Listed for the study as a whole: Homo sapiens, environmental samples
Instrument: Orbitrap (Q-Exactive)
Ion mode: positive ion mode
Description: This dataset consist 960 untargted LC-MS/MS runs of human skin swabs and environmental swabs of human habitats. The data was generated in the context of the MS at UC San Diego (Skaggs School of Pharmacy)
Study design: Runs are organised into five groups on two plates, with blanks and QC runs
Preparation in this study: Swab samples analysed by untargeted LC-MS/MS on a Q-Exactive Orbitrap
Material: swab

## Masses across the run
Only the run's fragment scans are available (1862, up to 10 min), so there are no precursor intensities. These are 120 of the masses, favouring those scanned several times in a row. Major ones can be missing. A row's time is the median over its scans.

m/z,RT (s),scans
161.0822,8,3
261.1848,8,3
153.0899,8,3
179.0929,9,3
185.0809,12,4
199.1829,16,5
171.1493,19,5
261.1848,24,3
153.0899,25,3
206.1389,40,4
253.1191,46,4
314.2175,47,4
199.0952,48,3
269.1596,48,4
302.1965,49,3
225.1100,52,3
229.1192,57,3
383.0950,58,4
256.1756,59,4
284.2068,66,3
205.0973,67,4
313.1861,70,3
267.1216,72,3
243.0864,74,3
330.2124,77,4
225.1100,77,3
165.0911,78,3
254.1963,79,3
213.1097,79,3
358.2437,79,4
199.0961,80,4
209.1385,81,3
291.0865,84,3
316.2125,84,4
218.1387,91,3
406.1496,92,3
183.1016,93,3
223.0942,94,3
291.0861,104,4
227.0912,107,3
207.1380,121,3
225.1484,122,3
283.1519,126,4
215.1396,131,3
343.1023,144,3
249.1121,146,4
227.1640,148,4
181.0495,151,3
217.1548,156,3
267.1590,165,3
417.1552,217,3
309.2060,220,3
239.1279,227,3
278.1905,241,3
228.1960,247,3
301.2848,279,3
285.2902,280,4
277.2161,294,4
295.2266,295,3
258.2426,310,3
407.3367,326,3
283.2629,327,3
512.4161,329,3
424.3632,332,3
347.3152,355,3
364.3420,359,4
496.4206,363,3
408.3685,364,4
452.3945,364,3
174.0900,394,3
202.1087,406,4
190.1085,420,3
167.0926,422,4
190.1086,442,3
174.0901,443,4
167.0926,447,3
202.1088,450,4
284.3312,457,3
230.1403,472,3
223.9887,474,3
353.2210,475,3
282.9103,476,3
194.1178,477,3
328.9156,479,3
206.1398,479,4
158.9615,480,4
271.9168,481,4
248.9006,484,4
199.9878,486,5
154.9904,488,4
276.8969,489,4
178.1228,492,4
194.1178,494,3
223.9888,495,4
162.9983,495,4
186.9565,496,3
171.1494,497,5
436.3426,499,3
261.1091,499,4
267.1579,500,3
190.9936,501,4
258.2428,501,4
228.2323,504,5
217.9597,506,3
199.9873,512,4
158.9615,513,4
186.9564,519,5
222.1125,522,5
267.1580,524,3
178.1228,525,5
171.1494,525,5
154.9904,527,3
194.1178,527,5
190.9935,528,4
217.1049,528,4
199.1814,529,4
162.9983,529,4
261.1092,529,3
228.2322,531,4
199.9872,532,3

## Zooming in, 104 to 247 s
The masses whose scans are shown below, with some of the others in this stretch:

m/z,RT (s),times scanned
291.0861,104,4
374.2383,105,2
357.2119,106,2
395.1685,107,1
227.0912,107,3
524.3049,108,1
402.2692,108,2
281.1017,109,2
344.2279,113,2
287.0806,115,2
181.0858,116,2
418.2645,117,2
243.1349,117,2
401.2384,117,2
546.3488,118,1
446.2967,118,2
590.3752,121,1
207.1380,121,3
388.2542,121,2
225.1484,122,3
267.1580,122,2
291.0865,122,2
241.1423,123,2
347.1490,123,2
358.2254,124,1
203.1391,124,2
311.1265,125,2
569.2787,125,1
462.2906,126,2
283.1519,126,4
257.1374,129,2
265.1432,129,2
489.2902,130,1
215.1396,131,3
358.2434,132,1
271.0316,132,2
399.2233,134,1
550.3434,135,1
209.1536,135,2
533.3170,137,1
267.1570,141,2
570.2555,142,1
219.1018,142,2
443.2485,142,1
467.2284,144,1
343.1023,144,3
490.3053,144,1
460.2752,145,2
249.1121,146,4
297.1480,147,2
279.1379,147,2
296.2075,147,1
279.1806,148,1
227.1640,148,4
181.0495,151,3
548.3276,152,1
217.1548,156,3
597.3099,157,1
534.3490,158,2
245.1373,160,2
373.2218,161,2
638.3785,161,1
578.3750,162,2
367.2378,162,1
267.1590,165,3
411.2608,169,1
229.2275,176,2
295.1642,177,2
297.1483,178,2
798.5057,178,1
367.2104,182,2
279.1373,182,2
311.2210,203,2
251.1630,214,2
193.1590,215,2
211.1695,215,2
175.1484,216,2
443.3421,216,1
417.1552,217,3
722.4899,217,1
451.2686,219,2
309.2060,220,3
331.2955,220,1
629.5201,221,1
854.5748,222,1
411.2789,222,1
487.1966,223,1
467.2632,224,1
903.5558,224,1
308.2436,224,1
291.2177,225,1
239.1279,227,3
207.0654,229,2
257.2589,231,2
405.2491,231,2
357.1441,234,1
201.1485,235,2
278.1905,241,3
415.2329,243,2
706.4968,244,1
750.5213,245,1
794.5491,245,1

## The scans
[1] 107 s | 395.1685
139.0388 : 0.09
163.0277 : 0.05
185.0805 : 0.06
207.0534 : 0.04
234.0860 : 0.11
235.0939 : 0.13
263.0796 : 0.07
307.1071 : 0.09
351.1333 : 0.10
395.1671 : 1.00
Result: Best ion formula, uncertain: C15H32KO9+. This ion alone may not settle the call.

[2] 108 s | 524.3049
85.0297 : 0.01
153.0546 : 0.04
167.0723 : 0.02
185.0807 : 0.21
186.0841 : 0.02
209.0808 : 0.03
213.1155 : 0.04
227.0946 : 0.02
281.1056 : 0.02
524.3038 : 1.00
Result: C22H47NNaO11+; most likely C22H47NO11 as [M+Na]+. No structure assigned. This ion alone may not settle the call.
Fragment ions:
524.3038 C22H47NNaO11+ precursor
213.1155 C14H15NO+•
209.0808 C11H13O4+
185.0807 C9H13O4+
153.0546 C8H9O3+

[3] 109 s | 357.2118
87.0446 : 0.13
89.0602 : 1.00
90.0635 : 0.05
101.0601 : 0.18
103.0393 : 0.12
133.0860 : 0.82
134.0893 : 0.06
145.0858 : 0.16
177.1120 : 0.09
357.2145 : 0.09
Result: Ion formula C15H33O9+; adduct and structure open. Class: Glycerolipids.
Fragment ions:
357.2145 C15H33O9+ precursor
177.1120 C8H17O4+
145.0858 C7H13O3+
103.0393 C4H7O3+
101.0601 C5H9O2+
89.0602 C4H9O2+
87.0446 C4H7O2+

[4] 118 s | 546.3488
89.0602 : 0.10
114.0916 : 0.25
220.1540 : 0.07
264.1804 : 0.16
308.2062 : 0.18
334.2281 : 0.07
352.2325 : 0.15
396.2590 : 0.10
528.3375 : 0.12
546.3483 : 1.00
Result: C24H52NO12+; most likely C24H51NO12 as [M+H]+. No structure assigned.
Fragment ions:
546.3483 C24H52NO12+ precursor
528.3375 C24H50NO11+
396.2590 C18H38NO8+
352.2325 C16H34NO7+
308.2062 C14H30NO6+
264.1804 C12H26NO5+
220.1540 C10H22NO4+
114.0916 C6H12NO+
89.0602 C4H9O2+

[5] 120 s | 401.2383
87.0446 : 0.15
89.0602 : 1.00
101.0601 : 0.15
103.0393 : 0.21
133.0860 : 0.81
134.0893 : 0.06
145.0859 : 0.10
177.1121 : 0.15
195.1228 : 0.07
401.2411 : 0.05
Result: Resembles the [M+H]+ spectrum of Nonaethylene glycol (OCCOCCOCCOCCOCCOCCOCCOCCOCCO, m/z 415.2538); the precursor differs by -CH2. Formula C17H36O10, [M+H]+. The link is tentative.
Fragment ions:
401.2411 C17H37O10+ precursor
195.1228 C8H19O5+
177.1121 C8H17O4+
89.0602 C4H9O2+
87.0446 C4H7O2+

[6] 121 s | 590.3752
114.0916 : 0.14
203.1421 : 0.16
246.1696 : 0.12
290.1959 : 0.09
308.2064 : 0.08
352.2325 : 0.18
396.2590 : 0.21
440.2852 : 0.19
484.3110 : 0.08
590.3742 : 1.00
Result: Best ion formula, uncertain: C26H56NO13+.
Chance of each structure for C26H55NO13 [M+H]+:
OCCOCCOCCOCCOCCOCCNCCOCCOCCOCCOCCOCCOCCO (15%)
OCCOCCOCCOCCOCCN(CCOCCOCCOCCO)CCOCCOCCOCCO (in silico) (9%)
other (76%)
Fragment ions:
590.3742 C26H56NO13+ precursor
484.3110 C22H46NO10+
440.2852 C20H42NO9+
396.2590 C18H38NO8+
352.2325 C16H34NO7+
308.2064 C14H30NO6+
290.1959 C14H28NO5+
246.1696 C12H24NO4+
114.0916 C6H12NO+

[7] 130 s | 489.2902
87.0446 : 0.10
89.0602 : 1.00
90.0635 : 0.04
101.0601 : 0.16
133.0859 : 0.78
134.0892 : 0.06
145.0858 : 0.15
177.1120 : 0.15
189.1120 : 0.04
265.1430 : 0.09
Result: Ion formula C21H45O12+; adduct and structure open.
Fragment ions:
265.1430 C15H21O4+
189.1120 C9H17O4+
177.1120 C8H17O4+
145.0858 C7H13O3+
101.0601 C5H9O2+
89.0602 C4H9O2+
87.0446 C4H7O2+

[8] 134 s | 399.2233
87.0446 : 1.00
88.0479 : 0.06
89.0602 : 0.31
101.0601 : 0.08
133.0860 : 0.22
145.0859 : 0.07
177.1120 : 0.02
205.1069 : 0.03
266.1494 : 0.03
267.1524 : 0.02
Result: Low-mass fragments fit 145.0859 C7H13O3+, 101.0601 C5H9O2+, 89.0602 C4H9O2+, 87.0446 C4H7O2+. Often a marker: 89.0602 (polyethylene glycol unit); isomers are possible. Formula candidates: C17H35O10+ 0.41.

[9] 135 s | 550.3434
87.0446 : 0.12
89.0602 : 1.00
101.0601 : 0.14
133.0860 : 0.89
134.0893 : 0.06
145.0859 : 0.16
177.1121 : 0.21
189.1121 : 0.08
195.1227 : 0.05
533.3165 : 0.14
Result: Tentatively OCCOCCOCCOCC(COCCOCCO)(COCCOCCO)COCCOCCO or a related isomer (C23H48O13, [M+NH4]+).
Fragment ions:
533.3165 C23H49O13+
195.1227 C8H19O5+
189.1121 C9H17O4+
177.1121 C8H17O4+
145.0859 C7H13O3+
101.0601 C5H9O2+
89.0602 C4H9O2+
87.0446 C4H7O2+

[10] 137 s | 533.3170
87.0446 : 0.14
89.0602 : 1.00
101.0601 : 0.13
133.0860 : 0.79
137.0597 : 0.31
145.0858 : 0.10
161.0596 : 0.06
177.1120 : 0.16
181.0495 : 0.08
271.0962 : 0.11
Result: Elutes with scan 9, and the two masses fit one molecule, C23H48O13, as [M+NH4]+ there and [M+H]+ here. So this ion is probably C23H49O13+.
Fragment ions:
271.0962 C16H15O4+
181.0495 C9H9O4+
177.1120 C8H17O4+
161.0596 C10H9O2+
145.0858 C7H13O3+
137.0597 C8H9O2+
101.0601 C5H9O2+
89.0602 C4H9O2+
87.0446 C4H7O2+

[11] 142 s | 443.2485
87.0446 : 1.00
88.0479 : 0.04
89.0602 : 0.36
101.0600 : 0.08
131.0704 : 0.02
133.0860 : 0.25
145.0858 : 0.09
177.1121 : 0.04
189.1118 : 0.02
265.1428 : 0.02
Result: Ion formula C19H39O11+; adduct and structure open. This ion alone may not settle the call.
Fragment ions:
177.1121 C8H17O4+
145.0858 C7H13O3+
101.0600 C5H9O2+
89.0602 C4H9O2+
87.0446 C4H7O2+

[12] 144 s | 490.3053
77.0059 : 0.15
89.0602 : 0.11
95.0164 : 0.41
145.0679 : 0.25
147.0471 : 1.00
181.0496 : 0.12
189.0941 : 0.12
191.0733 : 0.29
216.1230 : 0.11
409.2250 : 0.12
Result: Low-mass fragments fit 89.0602 C4H9O2+.

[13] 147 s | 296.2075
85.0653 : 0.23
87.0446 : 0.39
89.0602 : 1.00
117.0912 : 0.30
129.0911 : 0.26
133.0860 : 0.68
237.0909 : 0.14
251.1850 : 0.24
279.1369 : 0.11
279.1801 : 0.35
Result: C13H30NO6+; most likely C13H26O6 as [M+NH4]+. No structure assigned.
Chance of each structure for C13H26O6 [M+NH4]+:
C=CCOCCOCCOCCOCCOCCO (49%)
other (51%)
Fragment ions:
279.1801 C13H27O6+
251.1850 C12H27O5+
129.0911 C7H13O2+
117.0912 C6H13O2+
89.0602 C4H9O2+
87.0446 C4H7O2+
85.0653 C5H9O+

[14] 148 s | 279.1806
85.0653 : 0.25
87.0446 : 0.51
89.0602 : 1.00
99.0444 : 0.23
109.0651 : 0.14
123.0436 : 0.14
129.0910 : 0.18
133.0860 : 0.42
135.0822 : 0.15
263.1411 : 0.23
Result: Elutes with scan 13, and the two masses fit one molecule, C13H26O6, as [M+NH4]+ there and [M+H]+ here. That would make the ion C13H27O6+.
Fragment ions:
129.0910 C7H13O2+
123.0436 C7H7O2+
109.0651 C7H9O+
99.0444 C5H7O2+
89.0602 C4H9O2+
87.0446 C4H7O2+
85.0653 C5H9O+

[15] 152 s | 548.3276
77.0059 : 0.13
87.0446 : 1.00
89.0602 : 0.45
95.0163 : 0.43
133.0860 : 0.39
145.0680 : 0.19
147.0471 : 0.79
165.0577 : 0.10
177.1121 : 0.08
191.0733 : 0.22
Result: Best ion formula, uncertain: C23H50NO13+. This scan alone may not settle the call.
Fragment ions:
191.0733 C14H9N+•
177.1121 C8H17O4+
89.0602 C4H9O2+
87.0446 C4H7O2+

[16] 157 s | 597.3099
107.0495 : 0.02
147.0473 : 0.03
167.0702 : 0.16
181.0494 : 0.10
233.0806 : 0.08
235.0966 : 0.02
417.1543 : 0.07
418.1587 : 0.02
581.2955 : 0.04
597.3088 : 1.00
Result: C25H50NaO14+; most likely C25H50O14 as [M+Na]+. No structure assigned. This ion alone may not settle the call.
Fragment ions:
597.3088 C25H50NaO14+ precursor
235.0966 C13H15O4+
233.0806 C13H13O4+
181.0494 C9H9O4+
167.0702 C9H11O3+
107.0495 C7H7O+

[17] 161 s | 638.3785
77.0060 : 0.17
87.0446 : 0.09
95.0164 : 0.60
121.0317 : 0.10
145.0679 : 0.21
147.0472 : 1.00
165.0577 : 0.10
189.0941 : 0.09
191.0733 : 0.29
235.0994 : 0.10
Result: Low-mass fragments fit 87.0446 C4H7O2+.

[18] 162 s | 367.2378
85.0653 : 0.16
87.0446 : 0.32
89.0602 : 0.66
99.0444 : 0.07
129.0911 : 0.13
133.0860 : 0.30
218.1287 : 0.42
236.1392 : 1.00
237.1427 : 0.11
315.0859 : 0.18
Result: Low-mass fragments fit 129.0911 C7H13O2+, 99.0444 C5H7O2+, 89.0602 C4H9O2+, 87.0446 C4H7O2+, 85.0653 C5H9O+. Often a marker: 89.0602 (polyethylene glycol unit); isomers are possible.

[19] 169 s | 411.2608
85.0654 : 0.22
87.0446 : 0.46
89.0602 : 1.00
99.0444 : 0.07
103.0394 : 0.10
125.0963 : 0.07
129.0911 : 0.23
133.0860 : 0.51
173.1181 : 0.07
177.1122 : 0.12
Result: C19H39O9+; most likely C19H38O9 as [M+H]+. No structure assigned. Class: Organooxygen compounds.
Chance of each structure for C19H38O9 [M+H]+:
C=CCOCCOCCOCCOCCOCCOCCOCCOCCO (41%)
C=C(C)OCCOCCOCCOCCOCCOCCOCCOCCO (5%)
other (54%)
Fragment ions:
177.1122 C8H17O4+
173.1181 C9H17O3+
129.0911 C7H13O2+
125.0963 C8H13O+
103.0394 C4H7O3+
99.0444 C5H7O2+
89.0602 C4H9O2+
87.0446 C4H7O2+
85.0654 C5H9O+

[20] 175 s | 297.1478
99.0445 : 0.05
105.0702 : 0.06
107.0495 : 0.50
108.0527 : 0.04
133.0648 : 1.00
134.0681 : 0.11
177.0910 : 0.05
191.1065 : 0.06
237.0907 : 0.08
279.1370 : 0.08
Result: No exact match. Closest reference: Enterolactone, O=C1OCC(Cc2cccc(O)c2)C1Cc1cccc(O)c1 ([M+H-H2O]+ 281.1172), shifted by +16.0313 (+CH4). That gives C19H21O3+. The formula is firmer than the structure.
Fragment ions:
133.0648 C9H9O+
107.0495 C7H7O+
105.0702 C8H9+

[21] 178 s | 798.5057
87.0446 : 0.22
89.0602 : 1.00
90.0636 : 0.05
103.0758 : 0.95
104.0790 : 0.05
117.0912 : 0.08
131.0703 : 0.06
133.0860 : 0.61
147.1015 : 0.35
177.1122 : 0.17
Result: C35H76NO18+; most likely C35H72O18 as [M+NH4]+. No structure assigned. Class: Organooxygen compounds.
Chance of each structure for C35H72O18 [M+NH4]+:
COCCOCCOCCOCCOCCOCCOCCOCCOCCOCCOCCOCCOCCOCCOCCOCCOCCO (45%)
COCCOCCOCCOCCOCC(COCCOCCOCCOCCOC)(COCCOCCOCCOCCOC)COCC(O)CO (4%)
other (51%)
Fragment ions:
177.1122 C8H17O4+
147.1015 C7H15O3+
131.0703 C6H11O3+
117.0912 C6H13O2+
103.0758 C5H11O2+
89.0602 C4H9O2+
87.0446 C4H7O2+

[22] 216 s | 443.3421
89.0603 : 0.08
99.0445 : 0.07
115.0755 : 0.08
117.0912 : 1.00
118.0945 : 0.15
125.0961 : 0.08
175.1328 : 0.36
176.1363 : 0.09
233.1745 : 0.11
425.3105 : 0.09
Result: Low-mass fragments fit 125.0961 C8H13O+, 117.0912 C6H13O2+, 115.0755 C6H11O2+, 99.0445 C5H7O2+, 89.0603 C4H9O2+.

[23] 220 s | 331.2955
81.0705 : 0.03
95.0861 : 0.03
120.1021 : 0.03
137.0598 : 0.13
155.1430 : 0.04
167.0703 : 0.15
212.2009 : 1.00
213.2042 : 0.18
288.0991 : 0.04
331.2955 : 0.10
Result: Formula candidates: C18H39N2O3+ 0.31.

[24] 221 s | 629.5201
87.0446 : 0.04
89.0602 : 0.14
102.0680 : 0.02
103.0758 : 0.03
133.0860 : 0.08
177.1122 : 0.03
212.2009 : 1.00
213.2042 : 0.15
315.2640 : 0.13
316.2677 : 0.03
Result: Best ion formula, uncertain: C34H69N4O6+.
Fragment ions:
315.2640 C17H35N2O3+
212.2009 C13H26NO+

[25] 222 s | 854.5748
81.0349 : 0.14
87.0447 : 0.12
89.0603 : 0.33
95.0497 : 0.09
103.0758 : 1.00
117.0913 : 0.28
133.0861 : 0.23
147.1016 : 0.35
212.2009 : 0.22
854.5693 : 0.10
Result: Low-mass fragments fit 147.1016 C7H15O3+, 117.0913 C6H13O2+, 103.0758 C5H11O2+, 95.0497 C6H7O+, 89.0603 C4H9O2+, 87.0447 C4H7O2+. Often a marker: 89.0603 (polyethylene glycol unit); isomers are possible.

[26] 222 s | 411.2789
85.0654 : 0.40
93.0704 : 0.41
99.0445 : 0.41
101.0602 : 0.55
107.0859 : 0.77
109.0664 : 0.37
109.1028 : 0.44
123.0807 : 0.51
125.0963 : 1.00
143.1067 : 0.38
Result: Low-mass fragments fit 143.1067 C8H15O2+, 125.0963 C8H13O+, 123.0807 C8H11O+, 107.0859 C8H11+, 101.0602 C5H9O2+, 99.0445 C5H7O2+, 93.0704 C7H9+, 85.0654 C5H9O+.

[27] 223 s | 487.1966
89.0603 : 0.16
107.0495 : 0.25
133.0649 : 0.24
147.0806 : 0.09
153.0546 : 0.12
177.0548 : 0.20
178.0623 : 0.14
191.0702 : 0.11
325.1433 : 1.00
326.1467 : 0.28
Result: Best ion formula, uncertain: C26H31O9+. This scan alone may not settle the call.
Fragment ions:
325.1433 C20H21O4+
191.0702 C11H11O3+
178.0623 C10H10O3+•
177.0548 C10H9O3+
153.0546 C8H9O3+
147.0806 C10H11O+
133.0649 C9H9O+
107.0495 C7H7O+
89.0603 C4H9O2+

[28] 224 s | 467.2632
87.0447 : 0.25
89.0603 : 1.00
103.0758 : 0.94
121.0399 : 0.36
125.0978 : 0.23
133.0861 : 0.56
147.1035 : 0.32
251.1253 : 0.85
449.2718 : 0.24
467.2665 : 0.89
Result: Best ion formula, uncertain: C25H39O8+. This scan alone may not settle the call.
Fragment ions:
467.2665 C25H39O8+ precursor
103.0758 C5H11O2+
89.0603 C4H9O2+
87.0447 C4H7O2+

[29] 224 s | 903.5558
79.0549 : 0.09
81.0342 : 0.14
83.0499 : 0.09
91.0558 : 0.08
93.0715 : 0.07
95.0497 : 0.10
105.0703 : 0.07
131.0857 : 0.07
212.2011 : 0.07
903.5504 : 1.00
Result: Low-mass fragments fit 131.0857 C10H11+, 105.0703 C8H9+, 95.0497 C6H7O+, 83.0499 C5H7O+, 81.0342 C5H5O+, 79.0549 C6H7+.

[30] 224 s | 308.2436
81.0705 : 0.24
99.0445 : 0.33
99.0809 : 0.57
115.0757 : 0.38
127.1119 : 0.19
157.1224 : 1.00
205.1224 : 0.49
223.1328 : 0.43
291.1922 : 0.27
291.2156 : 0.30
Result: C15H34NO5+; most likely C15H30O5 as [M+NH4]+. No structure assigned.
Fragment ions:
157.1224 C9H17O2+
127.1119 C8H15O+
115.0757 C6H11O2+
99.0809 C6H11O+
99.0445 C5H7O2+
81.0705 C6H9+

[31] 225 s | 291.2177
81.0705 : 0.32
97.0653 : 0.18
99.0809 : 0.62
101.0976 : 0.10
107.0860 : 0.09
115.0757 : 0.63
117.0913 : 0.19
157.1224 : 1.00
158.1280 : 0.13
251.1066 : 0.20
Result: Appears at about the same time as scan 30, and the two masses fit one molecule, C15H30O5, as [M+NH4]+ there and [M+H]+ here. The ion is then C15H31O5+.
Fragment ions:
157.1224 C9H17O2+
117.0913 C6H13O2+
115.0757 C6H11O2+
107.0860 C8H11+
99.0809 C6H11O+
97.0653 C6H9O+
81.0705 C6H9+

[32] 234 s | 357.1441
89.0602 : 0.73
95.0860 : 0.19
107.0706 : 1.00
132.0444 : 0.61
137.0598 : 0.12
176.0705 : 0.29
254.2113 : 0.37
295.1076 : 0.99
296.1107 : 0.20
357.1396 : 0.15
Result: Best ion formula, uncertain: C19H21N2O5+.
Fragment ions:
295.1076 C17H15N2O3+
176.0705 C10H10NO2+
137.0598 C8H9O2+
132.0444 C8H6NO+
107.0706 C4H11O3+
95.0860 C7H11+

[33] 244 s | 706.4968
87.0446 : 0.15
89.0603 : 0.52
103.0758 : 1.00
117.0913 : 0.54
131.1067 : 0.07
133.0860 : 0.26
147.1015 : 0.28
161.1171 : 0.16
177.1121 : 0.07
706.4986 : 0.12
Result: Best ion formula, uncertain: C33H72NO14+.
Fragment ions:
706.4986 C33H72NO14+ precursor
177.1121 C8H17O4+
161.1171 C8H17O3+
147.1015 C7H15O3+
131.1067 C7H15O2+
117.0913 C6H13O2+
103.0758 C5H11O2+
89.0603 C4H9O2+
87.0446 C4H7O2+

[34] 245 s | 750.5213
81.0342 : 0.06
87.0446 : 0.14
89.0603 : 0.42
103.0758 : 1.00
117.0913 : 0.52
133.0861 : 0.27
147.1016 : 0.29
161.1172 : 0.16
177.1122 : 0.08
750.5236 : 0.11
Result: Low-mass fragments fit 161.1172 C8H17O3+, 147.1016 C7H15O3+, 117.0913 C6H13O2+, 103.0758 C5H11O2+, 89.0603 C4H9O2+, 87.0446 C4H7O2+, 81.0342 C5H5O+. Often a marker: 89.0603 (polyethylene glycol unit); isomers are possible.

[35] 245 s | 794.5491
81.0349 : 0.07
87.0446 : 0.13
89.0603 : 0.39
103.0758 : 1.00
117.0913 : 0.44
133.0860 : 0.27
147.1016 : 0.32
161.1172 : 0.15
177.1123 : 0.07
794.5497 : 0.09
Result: Low-mass fragments fit 161.1172 C8H17O3+, 147.1016 C7H15O3+, 117.0913 C6H13O2+, 103.0758 C5H11O2+, 89.0603 C4H9O2+, 87.0446 C4H7O2+. Often a marker: 89.0603 (polyethylene glycol unit); isomers are possible.

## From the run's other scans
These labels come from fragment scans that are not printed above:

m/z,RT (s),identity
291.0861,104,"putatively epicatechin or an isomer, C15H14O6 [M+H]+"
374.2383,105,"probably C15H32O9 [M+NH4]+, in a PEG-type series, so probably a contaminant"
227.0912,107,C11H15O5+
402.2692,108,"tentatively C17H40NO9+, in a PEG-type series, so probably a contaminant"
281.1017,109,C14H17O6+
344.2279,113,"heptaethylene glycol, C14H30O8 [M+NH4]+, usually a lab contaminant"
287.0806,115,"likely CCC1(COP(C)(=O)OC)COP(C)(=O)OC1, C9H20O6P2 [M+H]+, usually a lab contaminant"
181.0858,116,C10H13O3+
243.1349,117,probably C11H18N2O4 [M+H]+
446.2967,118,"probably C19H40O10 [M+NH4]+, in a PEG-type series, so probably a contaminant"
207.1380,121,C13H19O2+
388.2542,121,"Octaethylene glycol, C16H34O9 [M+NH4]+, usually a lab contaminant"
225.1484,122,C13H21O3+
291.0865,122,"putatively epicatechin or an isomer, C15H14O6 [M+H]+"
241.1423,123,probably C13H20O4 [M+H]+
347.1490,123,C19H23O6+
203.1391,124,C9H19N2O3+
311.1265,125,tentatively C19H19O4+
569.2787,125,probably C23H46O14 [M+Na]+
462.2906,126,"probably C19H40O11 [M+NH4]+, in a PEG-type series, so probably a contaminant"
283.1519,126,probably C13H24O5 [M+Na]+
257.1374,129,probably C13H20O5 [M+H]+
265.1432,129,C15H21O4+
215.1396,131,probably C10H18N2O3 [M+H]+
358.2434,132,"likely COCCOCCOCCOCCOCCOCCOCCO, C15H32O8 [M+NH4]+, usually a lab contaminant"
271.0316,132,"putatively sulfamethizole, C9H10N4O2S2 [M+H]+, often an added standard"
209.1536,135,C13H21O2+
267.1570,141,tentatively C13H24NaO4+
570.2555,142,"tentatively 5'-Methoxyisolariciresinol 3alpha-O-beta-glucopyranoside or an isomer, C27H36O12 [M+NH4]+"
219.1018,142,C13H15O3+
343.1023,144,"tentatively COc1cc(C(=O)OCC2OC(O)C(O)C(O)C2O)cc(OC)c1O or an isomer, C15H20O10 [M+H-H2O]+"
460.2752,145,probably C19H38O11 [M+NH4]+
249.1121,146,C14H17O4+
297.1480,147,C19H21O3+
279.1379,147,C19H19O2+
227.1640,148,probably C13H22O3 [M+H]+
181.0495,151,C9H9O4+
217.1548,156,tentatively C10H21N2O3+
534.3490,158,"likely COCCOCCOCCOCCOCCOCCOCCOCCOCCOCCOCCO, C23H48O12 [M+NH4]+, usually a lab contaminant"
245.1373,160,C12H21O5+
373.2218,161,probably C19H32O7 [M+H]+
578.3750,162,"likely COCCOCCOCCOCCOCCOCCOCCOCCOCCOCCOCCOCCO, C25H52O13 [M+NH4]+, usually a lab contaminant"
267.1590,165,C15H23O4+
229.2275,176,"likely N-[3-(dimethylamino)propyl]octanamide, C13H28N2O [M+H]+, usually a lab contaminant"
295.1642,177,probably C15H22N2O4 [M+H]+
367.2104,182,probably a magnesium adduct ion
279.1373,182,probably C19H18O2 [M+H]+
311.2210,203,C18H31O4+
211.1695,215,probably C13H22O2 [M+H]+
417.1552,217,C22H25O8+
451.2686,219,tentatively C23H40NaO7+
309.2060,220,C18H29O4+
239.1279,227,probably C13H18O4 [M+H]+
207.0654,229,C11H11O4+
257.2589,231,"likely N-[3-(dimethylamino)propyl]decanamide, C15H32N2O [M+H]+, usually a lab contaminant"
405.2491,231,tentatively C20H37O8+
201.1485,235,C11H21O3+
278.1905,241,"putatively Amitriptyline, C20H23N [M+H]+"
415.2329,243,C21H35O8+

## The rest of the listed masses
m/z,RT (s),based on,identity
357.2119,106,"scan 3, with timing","probably [M+H]+ of the molecule that gives 374.2383 (C15H32O9), in a PEG-type series, so probably a contaminant"
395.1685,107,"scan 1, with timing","probably [M+K]+ of the molecule that gives 374.2383 (C15H32O9), in a PEG-type series, so probably a contaminant"
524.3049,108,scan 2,probably C22H47NO11 [M+Na]+
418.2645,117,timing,"probably [M+NH4]+ of the molecule that gives 401.2384 (C17H36O10), in a PEG-type series, so probably a contaminant"
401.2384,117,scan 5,"probably C17H36O10 [M+H]+, in a PEG-type series, so probably a contaminant"
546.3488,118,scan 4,probably C24H51NO12 [M+H]+
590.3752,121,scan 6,tentatively C26H56NO13+
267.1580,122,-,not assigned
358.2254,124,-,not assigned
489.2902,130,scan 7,"C21H45O12+, in a PEG-type series, so probably a contaminant"
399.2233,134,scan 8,not assigned
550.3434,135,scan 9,"tentatively OCCOCCOCCOCC(COCCOCCO)(COCCOCCO)COCCOCCO or an isomer, C23H48O13 [M+NH4]+, usually a lab contaminant"
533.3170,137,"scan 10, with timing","probably [M+H]+ of the molecule that gives 550.3434 (tentatively OCCOCCOCCOCC(COCCOCCO)(COCCOCCO)COCCOCCO or an isomer), usually a lab contaminant"
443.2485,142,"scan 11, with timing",probably [M+H]+ of the molecule that gives 460.2752 (C19H38O11)
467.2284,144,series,"likely a PEG-type polymer or detergent, in a series with steps of C2H4O"
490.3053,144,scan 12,not assigned
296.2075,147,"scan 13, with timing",probably [M+NH4]+ of the molecule that gives 279.1806 (C13H26O6)
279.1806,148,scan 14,probably C13H26O6 [M+H]+
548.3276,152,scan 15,tentatively C23H50NO13+
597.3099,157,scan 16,probably C25H50O14 [M+Na]+
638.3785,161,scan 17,not assigned
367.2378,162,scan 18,not assigned
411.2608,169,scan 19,probably C19H38O9 [M+H]+
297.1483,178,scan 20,C19H21O3+
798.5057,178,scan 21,"probably C35H72O18 [M+NH4]+, in a PEG-type series, so probably a contaminant"
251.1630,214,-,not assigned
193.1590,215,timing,probably [M+H-H2O]+ of the molecule that gives 211.1695 (C13H22O2)
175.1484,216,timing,probably [M+H-2H2O]+ of the molecule that gives 211.1695 (C13H22O2)
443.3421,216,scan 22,not assigned
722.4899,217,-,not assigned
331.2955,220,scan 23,not assigned
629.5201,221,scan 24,tentatively C34H69N4O6+
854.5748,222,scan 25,not assigned
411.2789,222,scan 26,not assigned
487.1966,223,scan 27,tentatively C26H31O9+
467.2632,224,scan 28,tentatively C25H39O8+
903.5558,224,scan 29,not assigned
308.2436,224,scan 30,probably C15H30O5 [M+NH4]+
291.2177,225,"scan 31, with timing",probably [M+H]+ of the molecule that gives 308.2436 (C15H30O5)
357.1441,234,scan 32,tentatively C19H21N2O5+
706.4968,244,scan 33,tentatively C33H72NO14+
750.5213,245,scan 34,not assigned
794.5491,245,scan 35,not assigned

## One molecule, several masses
- At 105 s, 3 masses probably come from one molecule, C15H32O9, in a PEG-type series, so probably a contaminant: 374.2383 [M+NH4]+, 357.2119 [M+H]+ and 395.1685 [M+K]+.
- At 117 s, 2 masses probably come from one molecule, C17H36O10, in a PEG-type series, so probably a contaminant: 401.2384 [M+H]+ and 418.2645 [M+NH4]+.
- At 135 s, 2 masses probably come from one molecule, tentatively OCCOCCOCCOCC(COCCOCCO)(COCCOCCO)COCCOCCO or an isomer (C23H48O13), usually a lab contaminant: 550.3434 [M+NH4]+ and 533.3170 [M+H]+.
- At 145 s, 2 masses probably come from one molecule, C19H38O11: 460.2752 [M+NH4]+ and 443.2485 [M+H]+.
- At 148 s, 2 masses probably come from one molecule, C13H26O6: 279.1806 [M+H]+ and 296.2075 [M+NH4]+.
- At 215 s, 3 masses probably come from one molecule, C13H22O2: 211.1695 [M+H]+, 193.1590 [M+H-H2O]+ and 175.1484 [M+H-2H2O]+.
- At 224 s, 2 masses probably come from one molecule, C15H30O5: 308.2436 [M+NH4]+ and 291.2177 [M+H]+.